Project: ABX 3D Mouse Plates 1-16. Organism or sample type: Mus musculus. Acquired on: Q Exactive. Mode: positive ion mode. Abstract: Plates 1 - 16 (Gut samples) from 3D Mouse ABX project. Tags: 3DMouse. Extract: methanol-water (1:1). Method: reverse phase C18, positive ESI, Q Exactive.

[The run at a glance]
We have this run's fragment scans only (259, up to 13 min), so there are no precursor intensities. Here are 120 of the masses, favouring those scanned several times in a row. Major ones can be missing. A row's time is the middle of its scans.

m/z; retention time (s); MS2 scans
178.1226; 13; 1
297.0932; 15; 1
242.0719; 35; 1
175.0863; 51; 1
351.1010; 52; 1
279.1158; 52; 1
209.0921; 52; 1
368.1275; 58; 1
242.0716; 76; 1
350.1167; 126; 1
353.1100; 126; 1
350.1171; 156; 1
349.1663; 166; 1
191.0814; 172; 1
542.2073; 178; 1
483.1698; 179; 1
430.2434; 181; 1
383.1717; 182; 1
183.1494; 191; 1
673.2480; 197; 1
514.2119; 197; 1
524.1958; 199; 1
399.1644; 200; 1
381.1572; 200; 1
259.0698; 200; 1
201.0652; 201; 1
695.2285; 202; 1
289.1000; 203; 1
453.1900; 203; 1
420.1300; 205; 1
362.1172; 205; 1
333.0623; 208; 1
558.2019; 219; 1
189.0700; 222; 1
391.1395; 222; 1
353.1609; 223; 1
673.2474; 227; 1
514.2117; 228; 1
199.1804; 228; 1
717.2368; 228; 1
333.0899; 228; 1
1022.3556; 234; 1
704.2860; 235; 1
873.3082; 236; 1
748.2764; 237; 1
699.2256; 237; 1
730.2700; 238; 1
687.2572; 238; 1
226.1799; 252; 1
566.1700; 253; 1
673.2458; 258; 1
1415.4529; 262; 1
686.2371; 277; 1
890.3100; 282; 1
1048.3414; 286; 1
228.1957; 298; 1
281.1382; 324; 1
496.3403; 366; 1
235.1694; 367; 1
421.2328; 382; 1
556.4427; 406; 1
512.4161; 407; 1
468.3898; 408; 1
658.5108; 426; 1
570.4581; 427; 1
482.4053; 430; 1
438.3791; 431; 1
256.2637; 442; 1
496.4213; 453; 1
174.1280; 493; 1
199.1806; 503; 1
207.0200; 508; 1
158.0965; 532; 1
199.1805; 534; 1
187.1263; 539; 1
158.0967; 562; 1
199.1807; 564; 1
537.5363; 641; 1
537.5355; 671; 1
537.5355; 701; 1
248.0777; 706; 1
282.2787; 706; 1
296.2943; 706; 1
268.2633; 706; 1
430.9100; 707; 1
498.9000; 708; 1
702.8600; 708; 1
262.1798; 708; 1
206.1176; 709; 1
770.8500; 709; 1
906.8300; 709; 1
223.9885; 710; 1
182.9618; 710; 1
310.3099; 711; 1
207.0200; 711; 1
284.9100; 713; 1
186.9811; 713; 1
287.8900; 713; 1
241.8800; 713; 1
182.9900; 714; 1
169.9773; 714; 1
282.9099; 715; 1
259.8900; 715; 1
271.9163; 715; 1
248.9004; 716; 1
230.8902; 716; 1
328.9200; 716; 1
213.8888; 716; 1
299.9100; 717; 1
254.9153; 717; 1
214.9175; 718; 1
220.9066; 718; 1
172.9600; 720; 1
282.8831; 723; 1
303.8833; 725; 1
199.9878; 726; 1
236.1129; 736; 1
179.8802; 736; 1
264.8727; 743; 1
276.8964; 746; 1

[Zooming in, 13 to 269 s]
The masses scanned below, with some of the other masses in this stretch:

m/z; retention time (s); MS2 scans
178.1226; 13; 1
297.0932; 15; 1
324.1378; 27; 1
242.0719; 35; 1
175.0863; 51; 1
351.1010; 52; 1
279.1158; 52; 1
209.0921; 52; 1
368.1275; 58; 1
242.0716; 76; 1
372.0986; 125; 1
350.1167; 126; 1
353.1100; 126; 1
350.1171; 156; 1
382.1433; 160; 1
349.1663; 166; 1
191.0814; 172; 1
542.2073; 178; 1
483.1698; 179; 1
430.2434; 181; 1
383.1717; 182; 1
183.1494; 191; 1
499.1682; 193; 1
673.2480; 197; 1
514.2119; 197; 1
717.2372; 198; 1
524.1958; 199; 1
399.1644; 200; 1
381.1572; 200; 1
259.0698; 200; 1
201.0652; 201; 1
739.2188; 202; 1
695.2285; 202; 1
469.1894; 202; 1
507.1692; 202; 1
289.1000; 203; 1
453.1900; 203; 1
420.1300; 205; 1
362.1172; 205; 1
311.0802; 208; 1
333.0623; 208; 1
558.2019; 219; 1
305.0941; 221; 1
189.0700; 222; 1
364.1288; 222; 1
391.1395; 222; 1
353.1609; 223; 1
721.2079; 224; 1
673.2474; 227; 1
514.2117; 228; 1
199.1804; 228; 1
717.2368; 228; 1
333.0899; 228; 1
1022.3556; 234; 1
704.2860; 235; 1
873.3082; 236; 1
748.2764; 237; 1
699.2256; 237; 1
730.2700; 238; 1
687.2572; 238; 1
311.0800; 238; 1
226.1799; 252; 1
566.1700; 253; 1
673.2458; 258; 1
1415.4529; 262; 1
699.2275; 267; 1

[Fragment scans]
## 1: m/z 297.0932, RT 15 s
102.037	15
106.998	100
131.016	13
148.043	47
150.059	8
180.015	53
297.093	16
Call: [M+H]+ of Penicillamine disulfide (C10H20N2O4S2); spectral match. CC(C)(SSC(C)(C)C(N)C(=O)O)C(N)C(=O)O

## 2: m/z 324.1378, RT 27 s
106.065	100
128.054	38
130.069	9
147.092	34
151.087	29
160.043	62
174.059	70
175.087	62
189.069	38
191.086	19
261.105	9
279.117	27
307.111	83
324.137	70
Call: Neutral losses: NH3 to 307.111, CH3NO to 279.117. [M+H]+ of C15H21N3O3S; a weak lead is CC1(C)SC(CNC(=O)C(N)c2ccccc2)NC1C(=O)O or something close to it.
Possible structures for C15H21N3O3S [M+H]+ (probability):
41% CC1(C)SC(CNC(=O)C(N)c2ccccc2)NC1C(=O)O
59% other

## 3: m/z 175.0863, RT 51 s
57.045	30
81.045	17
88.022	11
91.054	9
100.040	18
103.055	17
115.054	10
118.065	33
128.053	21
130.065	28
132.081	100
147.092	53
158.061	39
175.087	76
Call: Composition C10H11N2O+; not identified further.

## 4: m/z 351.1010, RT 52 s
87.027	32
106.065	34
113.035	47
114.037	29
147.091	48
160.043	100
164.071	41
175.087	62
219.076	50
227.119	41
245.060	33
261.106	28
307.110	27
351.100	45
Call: Likely formula C16H18N2O5S ([M+H]+, ion C16H19N2O5S+).
Possible structures for C16H18N2O5S [M+H]+ (probability):
10% CC1(C)SC2C(NC(=O)C(O)c3ccccc3)C(=O)N2C1C(=O)O
90% other

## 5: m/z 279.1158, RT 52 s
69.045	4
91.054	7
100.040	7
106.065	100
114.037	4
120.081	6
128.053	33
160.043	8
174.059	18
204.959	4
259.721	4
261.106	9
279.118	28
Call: Likely formula C14H18N2O2S ([M+H]+, ion C14H19N2O2S+).

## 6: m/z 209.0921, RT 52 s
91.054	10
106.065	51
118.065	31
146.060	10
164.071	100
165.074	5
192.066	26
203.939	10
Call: Neutral losses: NH3 to 192.066, CH3NO to 164.071. [M+H]+ of C10H12N2O3; a weak lead is 2-[[(2S)-2-amino-2-phenylacetyl]amino]acetic acid, NC(C(=O)NCC(=O)O)c1ccccc1 or something close to it.

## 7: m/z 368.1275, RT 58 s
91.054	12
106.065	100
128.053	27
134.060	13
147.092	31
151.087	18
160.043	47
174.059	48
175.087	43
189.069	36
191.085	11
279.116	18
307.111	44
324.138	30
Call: Likely formula C16H21N3O5S ([M+H]+, ion C16H22N3O5S+).
Possible structures for C16H21N3O5S [M+H]+ (probability):
48% CC1(C)SC(C(NC(=O)C(N)c2ccccc2)C(=O)O)NC1C(=O)O
52% other

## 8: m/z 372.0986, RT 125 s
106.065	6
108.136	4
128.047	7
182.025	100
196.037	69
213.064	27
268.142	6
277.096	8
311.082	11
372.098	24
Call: C16H19N3O4S, seen as [M+Na]+. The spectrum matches Ampicillin, CC1(C)SC2C(NC(=O)C(N)c3ccccc3)C(=O)N2C1C(=O)O (MSI level 2).

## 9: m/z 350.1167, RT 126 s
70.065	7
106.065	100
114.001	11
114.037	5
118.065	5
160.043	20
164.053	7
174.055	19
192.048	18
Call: Comes out with scan 8, and together they fit one molecule, C16H19N3O4S, as [M+Na]+ there and [M+H]+ here. Putatively Ampicillin (C16H19N3O4S, [M+H]+): CC1(C)SC2C(NC(=O)C(N)c3ccccc3)C(=O)N2C1C(=O)O

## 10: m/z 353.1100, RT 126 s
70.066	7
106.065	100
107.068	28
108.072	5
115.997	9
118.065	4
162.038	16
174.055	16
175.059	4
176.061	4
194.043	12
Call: Fragments with one fitting formula: 106.065 C7H8N+, 70.066 C4H8N+. Formula: undetermined. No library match.

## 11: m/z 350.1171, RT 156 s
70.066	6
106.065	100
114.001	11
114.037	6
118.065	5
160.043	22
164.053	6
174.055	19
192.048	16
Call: Putatively Ampicillin (C16H19N3O4S, [M+H]+): CC1(C)SC2C(NC(=O)C(N)c3ccccc3)C(=O)N2C1C(=O)O

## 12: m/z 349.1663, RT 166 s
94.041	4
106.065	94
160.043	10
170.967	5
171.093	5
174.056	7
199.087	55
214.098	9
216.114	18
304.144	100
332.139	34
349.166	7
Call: Likely formula C20H20N4O2 ([M+H]+, ion C20H21N4O2+).

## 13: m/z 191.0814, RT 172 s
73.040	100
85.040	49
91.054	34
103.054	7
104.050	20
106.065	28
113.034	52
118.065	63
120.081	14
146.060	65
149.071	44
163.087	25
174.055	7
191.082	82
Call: Likely formula C10H10N2O2 ([M+H]+, ion C10H11N2O2+).

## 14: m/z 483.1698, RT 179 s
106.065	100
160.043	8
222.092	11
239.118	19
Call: Fragments with one fitting formula: 106.065 C7H8N+. Candidate ion formulas, none certain: C24H27N4O5S+, score 0.10. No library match.

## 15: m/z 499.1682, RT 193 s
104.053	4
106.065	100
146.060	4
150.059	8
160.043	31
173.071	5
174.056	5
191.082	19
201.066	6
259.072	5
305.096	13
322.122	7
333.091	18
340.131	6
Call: Fragments with one fitting formula: 106.065 C7H8N+. Candidate ion formulas, none certain: C29H27N2O4S+, score 0.12. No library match.

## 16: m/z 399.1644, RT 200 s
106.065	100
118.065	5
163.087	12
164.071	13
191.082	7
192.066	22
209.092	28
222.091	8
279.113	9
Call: Likely formula C20H22N4O5 ([M+H]+, ion C20H23N4O5+).
Possible structures for C20H22N4O5 [M+H]+ (probability):
13% NC(C(=O)NCC(=O)NC(C(=O)NCC(=O)O)c1ccccc1)c1ccccc1 (in silico)
87% other

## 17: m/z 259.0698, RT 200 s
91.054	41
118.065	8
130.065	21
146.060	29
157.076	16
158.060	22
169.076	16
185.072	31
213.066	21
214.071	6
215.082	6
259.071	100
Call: Likely formula C13H10N2O4 ([M+H]+, ion C13H11N2O4+).

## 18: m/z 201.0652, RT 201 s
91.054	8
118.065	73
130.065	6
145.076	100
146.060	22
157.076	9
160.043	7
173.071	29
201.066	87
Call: Composition C11H9N2O2+; not identified further.

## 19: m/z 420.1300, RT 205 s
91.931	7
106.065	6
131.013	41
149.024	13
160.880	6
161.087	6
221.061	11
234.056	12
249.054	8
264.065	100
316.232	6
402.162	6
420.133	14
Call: Fragments with one fitting formula: 106.065 C7H8N+. Formula: undetermined. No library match.

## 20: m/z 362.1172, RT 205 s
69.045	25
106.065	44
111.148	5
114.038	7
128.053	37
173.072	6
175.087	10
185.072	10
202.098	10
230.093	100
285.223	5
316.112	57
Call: Neutral losses: CH2O2 to 316.112. [M+H]+ of C17H19N3O4S; a weak lead is Metampicillin, C=NC(C(O)=NC1C(=O)N2C1SC(C)(C)C2C(=O)O)c1ccccc1 or something close to it.
Possible structures for C17H19N3O4S [M+H]+ (probability):
46% Metampicillin, C=NC(C(O)=NC1C(=O)N2C1SC(C)(C)C2C(=O)O)c1ccccc1
28% CC1(C)SC2C(N3C(=O)NC(c4ccccc4)C3=O)CN2C1C(=O)O
26% other

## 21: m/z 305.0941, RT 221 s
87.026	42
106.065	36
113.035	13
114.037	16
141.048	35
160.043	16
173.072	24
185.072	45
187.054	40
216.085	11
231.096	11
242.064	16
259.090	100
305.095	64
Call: Fragments with one fitting formula: 113.035 C4H5N2O2+, 106.065 C7H8N+. Candidate ion formulas, none certain: C15H17N2O3S+, score 0.37. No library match.

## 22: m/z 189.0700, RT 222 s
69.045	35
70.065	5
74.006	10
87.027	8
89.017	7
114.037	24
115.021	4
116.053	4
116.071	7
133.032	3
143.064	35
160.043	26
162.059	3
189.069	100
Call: Neutral losses: CH2O2 to 143.064, C2H5NO2 to 114.037. Likely formula C7H12N2O2S ([M+H]+, ion C7H13N2O2S+).
Possible structures for C7H12N2O2S [M+H]+ (probability):
13% CC1(C)SC(C=N)NC1C(=O)O (in silico)
87% other

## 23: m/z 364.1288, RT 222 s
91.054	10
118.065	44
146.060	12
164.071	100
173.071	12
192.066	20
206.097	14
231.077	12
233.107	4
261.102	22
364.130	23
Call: Composition C20H18N3O4+; not identified further.

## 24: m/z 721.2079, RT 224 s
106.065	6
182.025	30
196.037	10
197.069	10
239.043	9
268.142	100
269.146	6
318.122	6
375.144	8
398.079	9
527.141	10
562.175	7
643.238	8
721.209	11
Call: Likely CC1(C)SC(C(NC(=O)C(N)c2ccccc2)C(=O)NC(C(=O)NC2C(=O)N3C2SC(C)(C)C3C(=O)O)c2ccccc2)NC1C(=O)O or a close isomer (C32H38N6O8S2, [M+Na]+).

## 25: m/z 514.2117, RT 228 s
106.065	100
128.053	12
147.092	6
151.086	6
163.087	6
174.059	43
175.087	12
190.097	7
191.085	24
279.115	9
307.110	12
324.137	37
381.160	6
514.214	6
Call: Likely formula C25H31N5O5S ([M+H]+, ion C25H32N5O5S+).
Possible structures for C25H31N5O5S [M+H]+ (probability):
11% CC1(C)SC(CNC(=O)C(NC(=O)CNC(=O)C(N)c2ccccc2)c2ccccc2)NC1C(=O)O (in silico)
89% other

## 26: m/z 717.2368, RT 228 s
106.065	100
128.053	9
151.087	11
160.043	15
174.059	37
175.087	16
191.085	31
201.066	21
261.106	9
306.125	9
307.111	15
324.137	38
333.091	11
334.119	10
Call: [M+H]+ of C32H40N6O9S2; a weak lead is CC1(C)SC(CN(C(=O)O)C(=O)C(NC(=O)C(NC(=O)C(N)c2ccccc2)C2NC(C(=O)O)C(C)(C)S2)c2ccccc2)NC1C(=O)O or something close to it. Class: Carboxylic acids and derivatives.
Possible structures for C32H40N6O9S2 [M+H]+ (probability):
23% CC1(C)SC(CN(C(=O)O)C(=O)C(NC(=O)C(NC(=O)C(N)c2ccccc2)C2NC(C(=O)O)C(C)(C)S2)c2ccccc2)NC1C(=O)O
16% CC1(C)SC(C(NC(=O)C(NC(=O)C(NC(=O)C(N)c2ccccc2)C2NC(C(=O)O)C(C)(C)S2)c2ccccc2)C(=O)O)NC1C(=O)O
61% other

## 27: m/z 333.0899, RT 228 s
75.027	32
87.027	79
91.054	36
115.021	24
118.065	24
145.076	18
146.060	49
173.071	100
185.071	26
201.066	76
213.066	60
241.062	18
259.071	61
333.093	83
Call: Tentative composition C16H17N2O4S+.

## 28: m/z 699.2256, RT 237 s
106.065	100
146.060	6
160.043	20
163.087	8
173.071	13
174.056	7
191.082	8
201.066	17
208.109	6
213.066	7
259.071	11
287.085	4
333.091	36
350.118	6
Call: Composition C32H39N6O8S2+; not identified further.

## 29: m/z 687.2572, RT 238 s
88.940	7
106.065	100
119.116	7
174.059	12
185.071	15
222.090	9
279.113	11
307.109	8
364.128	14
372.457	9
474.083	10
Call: Tentative composition C35H39N6O7S+. Another ion of the same compound would help confirm this.

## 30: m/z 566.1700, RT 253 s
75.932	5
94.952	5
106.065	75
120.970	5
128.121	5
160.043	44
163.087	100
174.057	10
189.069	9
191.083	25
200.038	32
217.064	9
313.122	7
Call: Likely formula C24H31N5O7S2 ([M+H]+, ion C24H32N5O7S2+).
Possible structures for C24H31N5O7S2 [M+H]+ (probability):
12% CC1(C)SC(C(NC(=O)C(N)c2ccccc2)C(=O)NC2C(=O)N3C2SC(C)(C)C3C(=O)O)NC1C(=O)O (in silico)
88% other

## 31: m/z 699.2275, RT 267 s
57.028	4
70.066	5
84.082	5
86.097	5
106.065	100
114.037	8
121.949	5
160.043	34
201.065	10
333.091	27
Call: Composition C32H39N6O8S2+; not identified further.

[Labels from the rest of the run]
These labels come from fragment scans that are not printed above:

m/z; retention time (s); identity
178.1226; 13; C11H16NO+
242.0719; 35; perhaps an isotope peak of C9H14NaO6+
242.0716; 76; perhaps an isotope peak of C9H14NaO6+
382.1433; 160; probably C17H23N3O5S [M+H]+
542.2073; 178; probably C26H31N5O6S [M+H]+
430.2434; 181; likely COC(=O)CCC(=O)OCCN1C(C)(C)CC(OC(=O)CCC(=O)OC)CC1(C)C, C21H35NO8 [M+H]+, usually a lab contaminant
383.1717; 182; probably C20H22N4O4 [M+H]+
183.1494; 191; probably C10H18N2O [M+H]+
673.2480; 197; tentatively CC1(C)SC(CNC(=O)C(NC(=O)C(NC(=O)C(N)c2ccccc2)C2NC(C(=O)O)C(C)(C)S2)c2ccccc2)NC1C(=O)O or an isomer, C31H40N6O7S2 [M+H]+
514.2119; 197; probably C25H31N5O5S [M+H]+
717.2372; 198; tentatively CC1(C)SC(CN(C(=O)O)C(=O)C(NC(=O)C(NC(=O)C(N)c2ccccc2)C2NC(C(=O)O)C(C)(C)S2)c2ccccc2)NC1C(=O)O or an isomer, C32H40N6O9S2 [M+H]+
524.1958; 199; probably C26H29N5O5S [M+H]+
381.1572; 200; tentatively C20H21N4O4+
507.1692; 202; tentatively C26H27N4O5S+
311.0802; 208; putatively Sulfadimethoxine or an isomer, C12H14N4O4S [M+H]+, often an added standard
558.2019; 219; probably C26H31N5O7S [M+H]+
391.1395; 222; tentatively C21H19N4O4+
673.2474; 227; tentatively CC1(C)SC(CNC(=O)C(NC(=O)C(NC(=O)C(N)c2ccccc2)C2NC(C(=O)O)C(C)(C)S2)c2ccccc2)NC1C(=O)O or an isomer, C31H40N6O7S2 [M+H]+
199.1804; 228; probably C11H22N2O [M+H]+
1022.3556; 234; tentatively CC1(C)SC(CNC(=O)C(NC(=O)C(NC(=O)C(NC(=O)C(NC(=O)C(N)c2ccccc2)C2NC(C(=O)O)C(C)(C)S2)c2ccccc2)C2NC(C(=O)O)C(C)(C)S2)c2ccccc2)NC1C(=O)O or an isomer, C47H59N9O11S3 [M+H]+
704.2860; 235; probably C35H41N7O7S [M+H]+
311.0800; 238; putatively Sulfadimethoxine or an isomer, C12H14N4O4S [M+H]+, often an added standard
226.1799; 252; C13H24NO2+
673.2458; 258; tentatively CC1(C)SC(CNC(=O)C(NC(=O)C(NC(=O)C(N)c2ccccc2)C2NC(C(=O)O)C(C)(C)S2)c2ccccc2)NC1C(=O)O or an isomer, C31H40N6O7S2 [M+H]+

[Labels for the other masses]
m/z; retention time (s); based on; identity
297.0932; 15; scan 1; putatively Penicillamine disulfide, C10H20N2O4S2 [M+H]+
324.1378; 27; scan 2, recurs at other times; tentatively CC1(C)SC(CNC(=O)C(N)c2ccccc2)NC1C(=O)O or an isomer, C15H21N3O3S [M+H]+ (perhaps background, or a peak's tail)
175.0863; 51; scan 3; C10H11N2O+
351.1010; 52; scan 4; probably C16H18N2O5S [M+H]+
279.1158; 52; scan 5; probably C14H18N2O2S [M+H]+
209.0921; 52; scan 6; tentatively 2-[[(2S)-2-amino-2-phenylacetyl]amino]acetic acid or an isomer, C10H12N2O3 [M+H]+
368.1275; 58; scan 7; probably C16H21N3O5S [M+H]+
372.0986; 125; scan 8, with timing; probably [M+Na]+ of the molecule that gives 350.1167 (putatively Ampicillin)
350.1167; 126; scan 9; putatively Ampicillin, C16H19N3O4S [M+H]+
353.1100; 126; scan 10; unassigned
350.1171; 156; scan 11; putatively Ampicillin, C16H19N3O4S [M+H]+
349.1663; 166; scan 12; probably C20H20N4O2 [M+H]+
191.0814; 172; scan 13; probably C10H10N2O2 [M+H]+
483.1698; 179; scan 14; unassigned
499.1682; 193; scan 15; unassigned
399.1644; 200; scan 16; probably C20H22N4O5 [M+H]+
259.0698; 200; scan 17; probably C13H10N2O4 [M+H]+
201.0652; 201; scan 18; C11H9N2O2+
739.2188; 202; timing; probably [M+Na]+ of the molecule that gives 717.2372 (C32H40N6O9S2)
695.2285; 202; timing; probably [M+Na]+ of the molecule that gives 673.2480 (C31H40N6O7S2)
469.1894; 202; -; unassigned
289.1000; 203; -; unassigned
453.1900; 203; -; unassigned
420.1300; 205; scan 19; unassigned
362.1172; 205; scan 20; tentatively Metampicillin or an isomer, C17H19N3O4S [M+H]+
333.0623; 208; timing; probably [M+Na]+ of the molecule that gives 311.0802 (putatively Sulfadimethoxine or an isomer), often an added standard
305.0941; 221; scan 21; unassigned
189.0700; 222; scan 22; probably C7H12N2O2S [M+H]+
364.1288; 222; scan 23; C20H18N3O4+
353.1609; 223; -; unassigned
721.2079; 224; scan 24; likely CC1(C)SC(C(NC(=O)C(N)c2ccccc2)C(=O)NC(C(=O)NC2C(=O)N3C2SC(C)(C)C3C(=O)O)c2ccccc2)NC1C(=O)O or an isomer, C32H38N6O8S2 [M+Na]+
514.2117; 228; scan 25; probably C25H31N5O5S [M+H]+
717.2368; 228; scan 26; tentatively CC1(C)SC(CN(C(=O)O)C(=O)C(NC(=O)C(NC(=O)C(N)c2ccccc2)C2NC(C(=O)O)C(C)(C)S2)c2ccccc2)NC1C(=O)O or an isomer, C32H40N6O9S2 [M+H]+
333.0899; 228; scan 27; tentatively C16H17N2O4S+
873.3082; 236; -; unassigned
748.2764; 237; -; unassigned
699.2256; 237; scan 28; C32H39N6O8S2+
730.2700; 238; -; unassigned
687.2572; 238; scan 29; tentatively C35H39N6O7S+
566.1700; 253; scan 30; probably C24H31N5O7S2 [M+H]+
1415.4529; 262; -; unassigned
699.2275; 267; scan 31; C32H39N6O8S2+

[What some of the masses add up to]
- At 126 s, 2 masses probably come from one molecule, putatively Ampicillin (C16H19N3O4S): 350.1167 [M+H]+ and 372.0986 [M+Na]+.
- At 197 s, 2 masses probably come from one molecule, tentatively CC1(C)SC(CNC(=O)C(NC(=O)C(NC(=O)C(N)c2ccccc2)C2NC(C(=O)O)C(C)(C)S2)c2ccccc2)NC1C(=O)O or an isomer (C31H40N6O7S2): 673.2480 [M+H]+ and 695.2285 [M+Na]+.
- At 198 s, 2 masses probably come from one molecule, tentatively CC1(C)SC(CN(C(=O)O)C(=O)C(NC(=O)C(NC(=O)C(N)c2ccccc2)C2NC(C(=O)O)C(C)(C)S2)c2ccccc2)NC1C(=O)O or an isomer (C32H40N6O9S2): 717.2372 [M+H]+ and 739.2188 [M+Na]+.
- At 208 s, 2 masses probably come from one molecule, putatively Sulfadimethoxine or an isomer (C12H14N4O4S), often an added standard: 311.0802 [M+H]+ and 333.0623 [M+Na]+.